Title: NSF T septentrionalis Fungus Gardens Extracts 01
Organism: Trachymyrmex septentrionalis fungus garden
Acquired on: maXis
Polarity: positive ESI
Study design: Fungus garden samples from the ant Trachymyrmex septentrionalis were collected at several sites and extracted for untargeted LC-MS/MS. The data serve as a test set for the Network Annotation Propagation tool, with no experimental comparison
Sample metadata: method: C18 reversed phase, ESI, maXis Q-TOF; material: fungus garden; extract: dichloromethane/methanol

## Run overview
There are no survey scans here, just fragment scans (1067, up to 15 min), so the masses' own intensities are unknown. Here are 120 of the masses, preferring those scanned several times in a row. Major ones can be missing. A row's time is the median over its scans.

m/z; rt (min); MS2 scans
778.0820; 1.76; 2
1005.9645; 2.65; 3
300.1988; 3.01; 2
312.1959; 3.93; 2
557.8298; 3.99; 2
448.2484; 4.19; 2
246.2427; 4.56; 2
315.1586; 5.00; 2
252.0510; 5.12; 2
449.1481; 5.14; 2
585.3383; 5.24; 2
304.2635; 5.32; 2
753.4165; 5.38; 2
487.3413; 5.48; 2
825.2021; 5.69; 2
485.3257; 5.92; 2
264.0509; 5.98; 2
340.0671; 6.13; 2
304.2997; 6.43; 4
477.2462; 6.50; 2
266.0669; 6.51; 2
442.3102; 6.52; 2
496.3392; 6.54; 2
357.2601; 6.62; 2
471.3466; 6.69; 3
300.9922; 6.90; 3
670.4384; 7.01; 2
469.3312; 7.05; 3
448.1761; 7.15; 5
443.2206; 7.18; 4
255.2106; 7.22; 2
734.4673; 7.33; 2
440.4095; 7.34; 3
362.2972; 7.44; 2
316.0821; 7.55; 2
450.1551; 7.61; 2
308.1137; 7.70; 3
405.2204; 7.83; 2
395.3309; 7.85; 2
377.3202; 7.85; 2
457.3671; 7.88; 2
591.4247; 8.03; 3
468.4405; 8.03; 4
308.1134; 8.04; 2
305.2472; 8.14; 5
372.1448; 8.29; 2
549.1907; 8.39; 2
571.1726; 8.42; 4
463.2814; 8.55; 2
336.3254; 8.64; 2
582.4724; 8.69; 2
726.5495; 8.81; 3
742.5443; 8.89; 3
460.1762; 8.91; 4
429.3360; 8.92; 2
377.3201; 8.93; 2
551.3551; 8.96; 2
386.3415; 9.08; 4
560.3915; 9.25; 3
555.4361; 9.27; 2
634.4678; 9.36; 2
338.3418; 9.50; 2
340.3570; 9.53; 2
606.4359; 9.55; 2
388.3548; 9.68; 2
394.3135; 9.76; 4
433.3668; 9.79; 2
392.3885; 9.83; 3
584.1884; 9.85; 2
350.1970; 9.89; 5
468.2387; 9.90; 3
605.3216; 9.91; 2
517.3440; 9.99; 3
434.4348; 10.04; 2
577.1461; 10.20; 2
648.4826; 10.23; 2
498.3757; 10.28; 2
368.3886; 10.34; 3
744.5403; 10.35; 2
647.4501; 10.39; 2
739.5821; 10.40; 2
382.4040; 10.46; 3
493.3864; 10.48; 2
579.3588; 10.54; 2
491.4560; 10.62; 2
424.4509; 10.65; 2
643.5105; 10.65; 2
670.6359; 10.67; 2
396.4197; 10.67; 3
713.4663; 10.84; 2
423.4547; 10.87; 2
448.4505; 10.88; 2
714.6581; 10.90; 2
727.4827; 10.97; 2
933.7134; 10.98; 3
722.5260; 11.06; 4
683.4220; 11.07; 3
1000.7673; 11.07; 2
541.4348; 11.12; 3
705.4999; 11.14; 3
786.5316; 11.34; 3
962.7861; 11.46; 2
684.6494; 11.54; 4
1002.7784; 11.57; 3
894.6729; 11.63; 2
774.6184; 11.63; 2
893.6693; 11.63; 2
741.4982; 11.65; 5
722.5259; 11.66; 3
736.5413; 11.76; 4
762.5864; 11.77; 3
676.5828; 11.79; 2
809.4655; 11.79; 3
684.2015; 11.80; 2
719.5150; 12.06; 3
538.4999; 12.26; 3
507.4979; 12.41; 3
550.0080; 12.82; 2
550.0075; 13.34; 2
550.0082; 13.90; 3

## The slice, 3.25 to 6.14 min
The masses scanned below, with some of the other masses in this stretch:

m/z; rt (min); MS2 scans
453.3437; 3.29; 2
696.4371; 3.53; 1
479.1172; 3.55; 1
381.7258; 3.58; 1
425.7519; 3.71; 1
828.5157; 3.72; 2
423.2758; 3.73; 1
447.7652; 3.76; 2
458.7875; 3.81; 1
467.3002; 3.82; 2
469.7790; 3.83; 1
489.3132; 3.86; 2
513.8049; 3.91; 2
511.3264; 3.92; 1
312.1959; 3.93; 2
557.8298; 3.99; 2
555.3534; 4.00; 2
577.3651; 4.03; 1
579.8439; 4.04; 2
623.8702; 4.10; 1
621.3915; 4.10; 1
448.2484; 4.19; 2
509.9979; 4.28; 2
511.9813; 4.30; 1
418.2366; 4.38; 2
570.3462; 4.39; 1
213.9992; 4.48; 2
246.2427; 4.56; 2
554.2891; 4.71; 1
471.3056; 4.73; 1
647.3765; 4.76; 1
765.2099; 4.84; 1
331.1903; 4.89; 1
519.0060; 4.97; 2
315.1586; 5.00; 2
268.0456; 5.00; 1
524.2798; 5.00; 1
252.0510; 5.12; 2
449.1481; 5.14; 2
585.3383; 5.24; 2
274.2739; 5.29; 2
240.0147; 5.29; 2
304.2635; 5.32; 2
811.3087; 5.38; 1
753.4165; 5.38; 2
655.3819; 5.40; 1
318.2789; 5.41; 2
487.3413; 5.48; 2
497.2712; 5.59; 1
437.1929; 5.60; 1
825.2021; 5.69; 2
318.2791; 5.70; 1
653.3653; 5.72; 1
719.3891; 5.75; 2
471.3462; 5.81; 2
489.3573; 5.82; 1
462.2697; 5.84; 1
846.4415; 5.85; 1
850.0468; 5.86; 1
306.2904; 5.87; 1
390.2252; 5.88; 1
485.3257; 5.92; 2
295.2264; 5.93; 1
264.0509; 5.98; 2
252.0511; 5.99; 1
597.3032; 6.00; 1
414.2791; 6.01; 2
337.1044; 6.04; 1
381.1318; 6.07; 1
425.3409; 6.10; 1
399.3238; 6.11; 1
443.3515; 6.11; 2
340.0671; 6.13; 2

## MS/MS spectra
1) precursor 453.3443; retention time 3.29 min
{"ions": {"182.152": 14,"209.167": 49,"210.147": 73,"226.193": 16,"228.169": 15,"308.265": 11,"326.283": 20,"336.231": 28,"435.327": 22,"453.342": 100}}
Composition C24H45N4O4+; not identified further. A better scan would help confirm this.

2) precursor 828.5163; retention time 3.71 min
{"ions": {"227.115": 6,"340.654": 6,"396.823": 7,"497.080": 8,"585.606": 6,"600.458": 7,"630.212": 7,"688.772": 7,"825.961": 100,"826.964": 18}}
Tentative composition C36H78NO19+. A better scan would help confirm this. Much of the strong signal is not assigned to this ion.

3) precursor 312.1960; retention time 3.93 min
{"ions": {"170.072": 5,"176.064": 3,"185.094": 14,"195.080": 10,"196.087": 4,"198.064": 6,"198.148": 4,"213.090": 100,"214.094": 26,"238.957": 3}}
Tentative composition C20H26NO2+. A better scan would help confirm this. Estimated probability 0.83.
Annotated peaks: m/z 195.080 C14H11O+; m/z 213.090 C14H13O2+ (C6H13N lost)

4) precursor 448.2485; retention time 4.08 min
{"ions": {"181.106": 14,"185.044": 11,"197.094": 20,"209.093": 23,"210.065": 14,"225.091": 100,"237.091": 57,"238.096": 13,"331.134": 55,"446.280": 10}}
Tentative composition C28H34NO4+. A better scan would help confirm this.

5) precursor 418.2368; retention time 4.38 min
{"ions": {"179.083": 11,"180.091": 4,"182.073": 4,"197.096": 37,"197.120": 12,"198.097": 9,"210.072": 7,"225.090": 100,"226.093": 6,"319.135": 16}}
Likely formula C27H31NO3 ([M+H]+, ion C27H32NO3+). A better scan would help confirm this. Estimated probability 0.73.
Annotated peaks: m/z 197.096 C14H13O+; m/z 197.120 C14H15N+•; m/z 225.090 C15H13O2+

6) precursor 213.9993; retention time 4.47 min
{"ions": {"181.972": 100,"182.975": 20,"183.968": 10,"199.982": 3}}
Likely inorganic or metal-containing ion. A better scan would help confirm this. Estimated probability 0.78.

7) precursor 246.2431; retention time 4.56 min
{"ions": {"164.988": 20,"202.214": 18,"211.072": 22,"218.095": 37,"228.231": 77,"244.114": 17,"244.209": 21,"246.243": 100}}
Tentative composition C14H32NO2+.

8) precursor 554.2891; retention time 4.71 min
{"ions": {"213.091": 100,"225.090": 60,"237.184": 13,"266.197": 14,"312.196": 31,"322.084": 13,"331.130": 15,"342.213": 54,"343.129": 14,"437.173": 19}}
Ranked ion formulas (unconfirmed): C27H44N3O7S+, score 0.15.

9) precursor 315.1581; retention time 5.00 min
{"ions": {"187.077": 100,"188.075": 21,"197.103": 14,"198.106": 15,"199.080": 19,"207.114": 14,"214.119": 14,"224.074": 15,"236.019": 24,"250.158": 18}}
Composition C19H23O4+; not identified further. A better scan would help confirm this.

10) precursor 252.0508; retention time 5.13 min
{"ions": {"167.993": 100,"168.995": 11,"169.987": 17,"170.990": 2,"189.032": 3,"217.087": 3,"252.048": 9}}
Ranked ion formulas (unconfirmed): C11H10NO6+, score 0.41.

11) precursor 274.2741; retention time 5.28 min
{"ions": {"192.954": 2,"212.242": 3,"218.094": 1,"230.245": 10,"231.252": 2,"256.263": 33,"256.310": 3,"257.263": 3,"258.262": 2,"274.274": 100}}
Composition C16H36NO2+; not identified further. A better scan would help confirm this. Estimated probability 0.93.
Annotated peaks: m/z 256.263 C16H34NO+ (H2O lost); m/z 274.274 C16H36NO2+ precursor

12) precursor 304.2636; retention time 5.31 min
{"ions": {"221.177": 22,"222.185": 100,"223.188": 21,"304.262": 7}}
Likely formula C20H33NO ([M+H]+, ion C20H34NO+). Estimated probability 0.98.
Annotated peaks: m/z 221.177 C14H23NO+•; m/z 222.185 C14H24NO+ (C6H10 lost); m/z 304.262 C20H34NO+ precursor
Structure candidates for C20H33NO [M+H]+, most likely first: 2,4-ditert-butyl-6-(cyclohexylamino)phenol, CC(C)(C)c1cc(NC2CCCCC2)c(O)c(C(C)(C)C)c1: 0.22; CC(C)(C)c1cc(NC2CCCCC2)cc(C(C)(C)C)c1O (in silico): 0.09; something else: 0.69

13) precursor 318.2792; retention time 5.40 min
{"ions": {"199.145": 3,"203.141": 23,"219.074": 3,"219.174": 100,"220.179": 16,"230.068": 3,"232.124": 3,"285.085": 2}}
Composition C21H36NO+; not identified further. A better scan would help confirm this. Estimated probability 0.95.
Annotated peaks: m/z 219.174 C15H23O+ (C6H13N lost)

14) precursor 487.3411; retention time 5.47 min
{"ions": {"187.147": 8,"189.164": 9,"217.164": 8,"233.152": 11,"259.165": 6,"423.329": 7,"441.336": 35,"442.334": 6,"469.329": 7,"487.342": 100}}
Composition C30H47O5+; not identified further. Estimated probability 1.00.
Annotated peaks: m/z 187.147 C14H19+; m/z 189.164 C14H21+; m/z 441.336 C29H45O3+ (CH2O2 lost); m/z 469.329 C30H45O4+ (H2O lost); m/z 487.342 C30H47O5+ precursor

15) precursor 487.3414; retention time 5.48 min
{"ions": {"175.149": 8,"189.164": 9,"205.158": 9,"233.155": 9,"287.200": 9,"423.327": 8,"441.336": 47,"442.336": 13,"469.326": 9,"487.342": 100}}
Likely formula C30H46O5 ([M+H]+, ion C30H47O5+). Estimated probability 0.75.
Annotated peaks: m/z 189.164 C14H21+; m/z 205.158 C14H21O+; m/z 287.200 C19H27O2+; m/z 423.327 C29H43O2+ (CH2O2 + H2O lost); m/z 441.336 C29H45O3+ (CH2O2 lost); m/z 487.342 C30H47O5+ precursor

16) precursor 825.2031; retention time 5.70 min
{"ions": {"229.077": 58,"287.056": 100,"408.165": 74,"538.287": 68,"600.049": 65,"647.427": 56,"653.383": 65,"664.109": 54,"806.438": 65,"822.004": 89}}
Tentative composition C43H37O17+. A better scan would help confirm this.

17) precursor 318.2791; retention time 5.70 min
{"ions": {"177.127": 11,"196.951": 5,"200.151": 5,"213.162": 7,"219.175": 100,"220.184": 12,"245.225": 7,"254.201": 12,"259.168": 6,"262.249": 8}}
Composition C21H36NO+; not identified further. Estimated probability 0.92.
Annotated peaks: m/z 177.127 C12H17O+; m/z 219.175 C15H23O+ (C6H13N lost); m/z 254.201 C19H26+•

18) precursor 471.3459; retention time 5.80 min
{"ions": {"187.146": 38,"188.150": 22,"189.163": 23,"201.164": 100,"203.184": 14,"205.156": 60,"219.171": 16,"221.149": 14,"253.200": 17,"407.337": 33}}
Composition C30H47O4+; not identified further. Much of the strong signal is not assigned to this ion.

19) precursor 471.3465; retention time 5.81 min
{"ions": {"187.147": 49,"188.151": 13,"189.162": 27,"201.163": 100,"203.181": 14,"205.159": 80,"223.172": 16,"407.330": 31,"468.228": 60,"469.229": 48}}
Likely formula C30H46O4 ([M+H]+, ion C30H47O4+). Estimated probability 0.91.
Annotated peaks: m/z 187.147 C14H19+; m/z 201.163 C15H21+; m/z 205.159 C14H21O+; m/z 407.330 C29H43O+ (CH2O2 + H2O lost)

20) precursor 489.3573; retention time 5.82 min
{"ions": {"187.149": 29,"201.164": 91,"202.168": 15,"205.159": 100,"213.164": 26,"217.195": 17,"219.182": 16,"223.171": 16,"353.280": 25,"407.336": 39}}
Composition C30H49O5+; not identified further. A better scan would help confirm this. Estimated probability 0.98.
Annotated peaks: m/z 201.164 C15H21+; m/z 205.159 C14H21O+; m/z 213.164 C16H21+; m/z 217.195 C16H25+
Structure candidates for C30H48O5 [M+H]+, most likely first: euscaphic acid, CC1CCC2(C(=O)O)CCC3(C)C(=CCC4C5(C)CC(O)C(O)C(C)(C)C5CCC43C)C2C1(C)O: 0.29; CC1C(O)CC2(C(=O)O)CCC3(C)C(=CCC4C5(C)CC(O)C(O)C(C)(C)C5CCC43C)C2C1C: 0.03; something else: 0.68

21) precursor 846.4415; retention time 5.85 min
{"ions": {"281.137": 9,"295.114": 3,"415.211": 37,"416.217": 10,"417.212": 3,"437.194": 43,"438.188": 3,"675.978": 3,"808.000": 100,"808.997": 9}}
Tentative composition C48H64NO12+. Another ion of the same compound would help confirm this. Much of the strong signal is not assigned to this ion.

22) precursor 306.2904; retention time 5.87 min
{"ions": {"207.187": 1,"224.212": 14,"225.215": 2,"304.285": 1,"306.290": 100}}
Composition C19H36N3+; not identified further. Estimated probability 0.96.
Annotated peaks: m/z 224.212 C13H26N3+ (C6H10 lost)
Structure candidates for C19H35N3 [M+H]+, most likely first: 1,2,3-tricyclohexylguanidine, C1CCC(N=C(NC2CCCCC2)NC2CCCCC2)CC1: 0.10; something else: 0.90

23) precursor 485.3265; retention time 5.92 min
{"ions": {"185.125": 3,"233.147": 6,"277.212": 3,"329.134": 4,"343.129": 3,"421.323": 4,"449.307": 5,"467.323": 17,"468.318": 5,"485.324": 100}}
Tentative composition C30H45O5+.

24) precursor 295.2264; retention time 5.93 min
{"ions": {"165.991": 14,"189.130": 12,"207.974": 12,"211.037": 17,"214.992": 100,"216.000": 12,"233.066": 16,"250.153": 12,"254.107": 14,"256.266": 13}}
Tentative composition C18H31O3+. The call may need more than this one scan. Much of the strong signal is not assigned to this ion.

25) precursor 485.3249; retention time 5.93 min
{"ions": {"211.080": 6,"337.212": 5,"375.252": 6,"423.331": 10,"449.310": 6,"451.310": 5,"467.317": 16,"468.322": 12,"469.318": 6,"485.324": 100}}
Tentative composition C30H45O5+.

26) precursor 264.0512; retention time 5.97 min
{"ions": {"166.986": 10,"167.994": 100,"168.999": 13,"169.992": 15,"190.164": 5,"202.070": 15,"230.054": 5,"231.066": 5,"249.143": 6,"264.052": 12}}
Tentative composition C13H14NOS2+. A better scan would help confirm this. Estimated probability 0.72.
Annotated peaks: m/z 166.986 C7H5NS2+•; m/z 167.994 C7H6NS2+ (C6H8O lost); m/z 264.052 C13H14NOS2+ precursor
Structure candidates for C13H13NOS2 [M+H]+, most likely first: 2-(1,3-benzothiazol-2-ylsulfanyl)cyclohexan-1-one, O=C1CCCCC1Sc1nc2ccccc2s1: 0.29; something else: 0.71

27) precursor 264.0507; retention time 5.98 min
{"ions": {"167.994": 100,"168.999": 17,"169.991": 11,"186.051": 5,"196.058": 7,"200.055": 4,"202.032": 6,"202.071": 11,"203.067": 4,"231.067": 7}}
Tentative composition C13H14NOS2+. A better scan would help confirm this. Estimated probability 0.73.
Annotated peaks: m/z 167.994 C7H6NS2+ (C6H8O lost); m/z 202.032 C11H8NOS+ (C2H6S lost)
Structure candidates for C13H13NOS2 [M+H]+, most likely first: 2-(1,3-benzothiazol-2-ylsulfanyl)cyclohexan-1-one, O=C1CCCCC1Sc1nc2ccccc2s1: 0.29; something else: 0.71

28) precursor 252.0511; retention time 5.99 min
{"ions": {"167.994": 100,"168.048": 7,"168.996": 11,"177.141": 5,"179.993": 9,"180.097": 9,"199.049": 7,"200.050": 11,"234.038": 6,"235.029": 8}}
Ranked ion formulas (unconfirmed): C12H14NOS2+, score 0.77. The first would be C12H13NOS2 as [M+H]+. Under C12H14NOS2+: fragments: 179.993 C8H6NS2+, 168.048 C8H10NOS+, 167.994 C7H6NS2+.

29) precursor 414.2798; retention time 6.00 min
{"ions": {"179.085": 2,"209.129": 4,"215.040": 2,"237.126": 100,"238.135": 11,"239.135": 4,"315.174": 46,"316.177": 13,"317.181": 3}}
Ranked ion formulas (unconfirmed): C29H36NO+, score 0.60. The first would be C29H35NO as [M+H]+. Under C29H36NO+: assigned ions: 315.174 C23H23O+, 237.126 C17H17O+.

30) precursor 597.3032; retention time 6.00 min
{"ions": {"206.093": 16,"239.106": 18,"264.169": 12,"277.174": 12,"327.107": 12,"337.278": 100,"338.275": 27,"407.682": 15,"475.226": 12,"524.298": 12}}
Tentative composition C27H50O12P+. A better scan would help confirm this.

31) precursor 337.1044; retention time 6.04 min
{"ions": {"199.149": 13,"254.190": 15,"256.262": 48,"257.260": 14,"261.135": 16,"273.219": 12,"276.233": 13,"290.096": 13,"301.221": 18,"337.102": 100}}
Tentative composition C18H18NaO5+. Another ion of the same compound would help confirm this. Much of the strong signal is not assigned to this ion.

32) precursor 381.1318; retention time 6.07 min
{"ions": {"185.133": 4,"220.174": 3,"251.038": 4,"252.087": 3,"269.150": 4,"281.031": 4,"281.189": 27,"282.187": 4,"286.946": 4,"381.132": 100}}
Tentative composition C20H22NaO6+. A better scan would help confirm this.

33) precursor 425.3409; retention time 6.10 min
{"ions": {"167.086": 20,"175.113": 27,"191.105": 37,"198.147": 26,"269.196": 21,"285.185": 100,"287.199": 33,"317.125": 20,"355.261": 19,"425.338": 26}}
Composition C29H45O2+; not identified further. Much of the strong signal is not assigned to this ion.

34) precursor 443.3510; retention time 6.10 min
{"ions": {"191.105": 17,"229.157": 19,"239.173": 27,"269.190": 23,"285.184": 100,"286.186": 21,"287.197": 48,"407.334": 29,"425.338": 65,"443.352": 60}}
Composition C29H47O3+; not identified further.

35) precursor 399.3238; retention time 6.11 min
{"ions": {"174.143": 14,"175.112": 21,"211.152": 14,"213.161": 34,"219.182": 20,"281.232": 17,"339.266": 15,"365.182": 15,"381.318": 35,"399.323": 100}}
Composition C27H43O2+; not identified further. A better scan would help confirm this. Much of the strong signal is not assigned to this ion.

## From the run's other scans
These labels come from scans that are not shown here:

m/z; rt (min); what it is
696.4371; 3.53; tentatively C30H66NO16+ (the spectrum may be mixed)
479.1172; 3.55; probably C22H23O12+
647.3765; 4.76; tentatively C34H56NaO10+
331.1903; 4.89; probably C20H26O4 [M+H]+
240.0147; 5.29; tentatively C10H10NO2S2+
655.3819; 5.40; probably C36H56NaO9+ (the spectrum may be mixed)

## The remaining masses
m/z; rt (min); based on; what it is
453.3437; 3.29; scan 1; probably C24H45N4O4+
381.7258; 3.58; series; probably an ethoxylated polymer, in a series 44.026 Da apart in neutral mass
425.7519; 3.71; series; probably an ethoxylated polymer, in a series 44.026 Da apart in neutral mass
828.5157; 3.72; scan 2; tentatively C36H78NO19+ (the spectrum may be mixed)
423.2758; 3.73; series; probably an ethoxylated polymer, in a series 44.026 Da apart in neutral mass
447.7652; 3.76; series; probably an ethoxylated polymer, in a series 44.026 Da apart in neutral mass
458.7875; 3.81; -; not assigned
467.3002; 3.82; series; probably an ethoxylated polymer, in a series 44.026 Da apart in neutral mass
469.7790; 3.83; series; probably an ethoxylated polymer, in a series 44.026 Da apart in neutral mass
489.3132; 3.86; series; probably an ethoxylated polymer, in a series 44.026 Da apart in neutral mass
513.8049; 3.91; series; probably an ethoxylated polymer, in a series 44.026 Da apart in neutral mass
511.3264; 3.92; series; probably an ethoxylated polymer, in a series 44.026 Da apart in neutral mass
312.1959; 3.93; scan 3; tentatively C20H26NO2+
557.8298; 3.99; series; probably an ethoxylated polymer, in a series 44.026 Da apart in neutral mass
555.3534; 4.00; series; probably an ethoxylated polymer, in a series 44.026 Da apart in neutral mass
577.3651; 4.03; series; probably an ethoxylated polymer, in a series 44.026 Da apart in neutral mass
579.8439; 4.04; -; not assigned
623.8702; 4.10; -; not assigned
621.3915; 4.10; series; probably an ethoxylated polymer, in a series 44.026 Da apart in neutral mass
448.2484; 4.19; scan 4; tentatively C28H34NO4+
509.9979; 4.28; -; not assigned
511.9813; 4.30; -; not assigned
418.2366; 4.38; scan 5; probably C27H31NO3 [M+H]+
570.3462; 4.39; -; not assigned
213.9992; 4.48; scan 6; probably an inorganic or metal-containing ion
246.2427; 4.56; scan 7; tentatively C14H32NO2+
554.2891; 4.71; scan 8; not assigned
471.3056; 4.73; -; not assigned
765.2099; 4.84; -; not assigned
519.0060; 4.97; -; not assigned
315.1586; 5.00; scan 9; probably C19H23O4+
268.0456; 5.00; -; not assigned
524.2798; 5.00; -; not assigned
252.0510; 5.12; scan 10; not assigned
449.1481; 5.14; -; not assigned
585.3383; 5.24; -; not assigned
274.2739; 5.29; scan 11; probably C16H36NO2+
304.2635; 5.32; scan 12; probably C20H33NO [M+H]+
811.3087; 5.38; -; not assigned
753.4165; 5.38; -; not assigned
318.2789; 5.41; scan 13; probably C21H36NO+
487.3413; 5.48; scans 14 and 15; probably C30H46O5 [M+H]+
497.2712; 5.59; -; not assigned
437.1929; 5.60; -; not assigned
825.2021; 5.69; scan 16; tentatively C43H37O17+
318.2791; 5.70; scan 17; C21H36NO+
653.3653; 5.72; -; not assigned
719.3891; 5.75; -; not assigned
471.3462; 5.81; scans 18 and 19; probably C30H46O4 [M+H]+
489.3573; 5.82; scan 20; probably C30H49O5+
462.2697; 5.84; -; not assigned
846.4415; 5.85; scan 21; tentatively C48H64NO12+ (the spectrum may be mixed)
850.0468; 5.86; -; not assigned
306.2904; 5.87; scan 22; C19H36N3+
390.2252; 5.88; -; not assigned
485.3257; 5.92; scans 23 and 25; tentatively C30H45O5+
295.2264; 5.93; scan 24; tentatively C18H31O3+ (the spectrum may be mixed)
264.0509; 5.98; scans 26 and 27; tentatively C13H14NOS2+
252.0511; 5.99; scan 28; not assigned
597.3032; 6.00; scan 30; tentatively C27H50O12P+
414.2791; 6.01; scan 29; not assigned
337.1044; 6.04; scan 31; tentatively C18H18NaO5+ (the spectrum may be mixed)
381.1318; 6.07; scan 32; tentatively C20H22NaO6+
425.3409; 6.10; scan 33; probably C29H45O2+ (the spectrum may be mixed)
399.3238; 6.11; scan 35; probably C27H43O2+ (the spectrum may be mixed)
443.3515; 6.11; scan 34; probably C29H47O3+
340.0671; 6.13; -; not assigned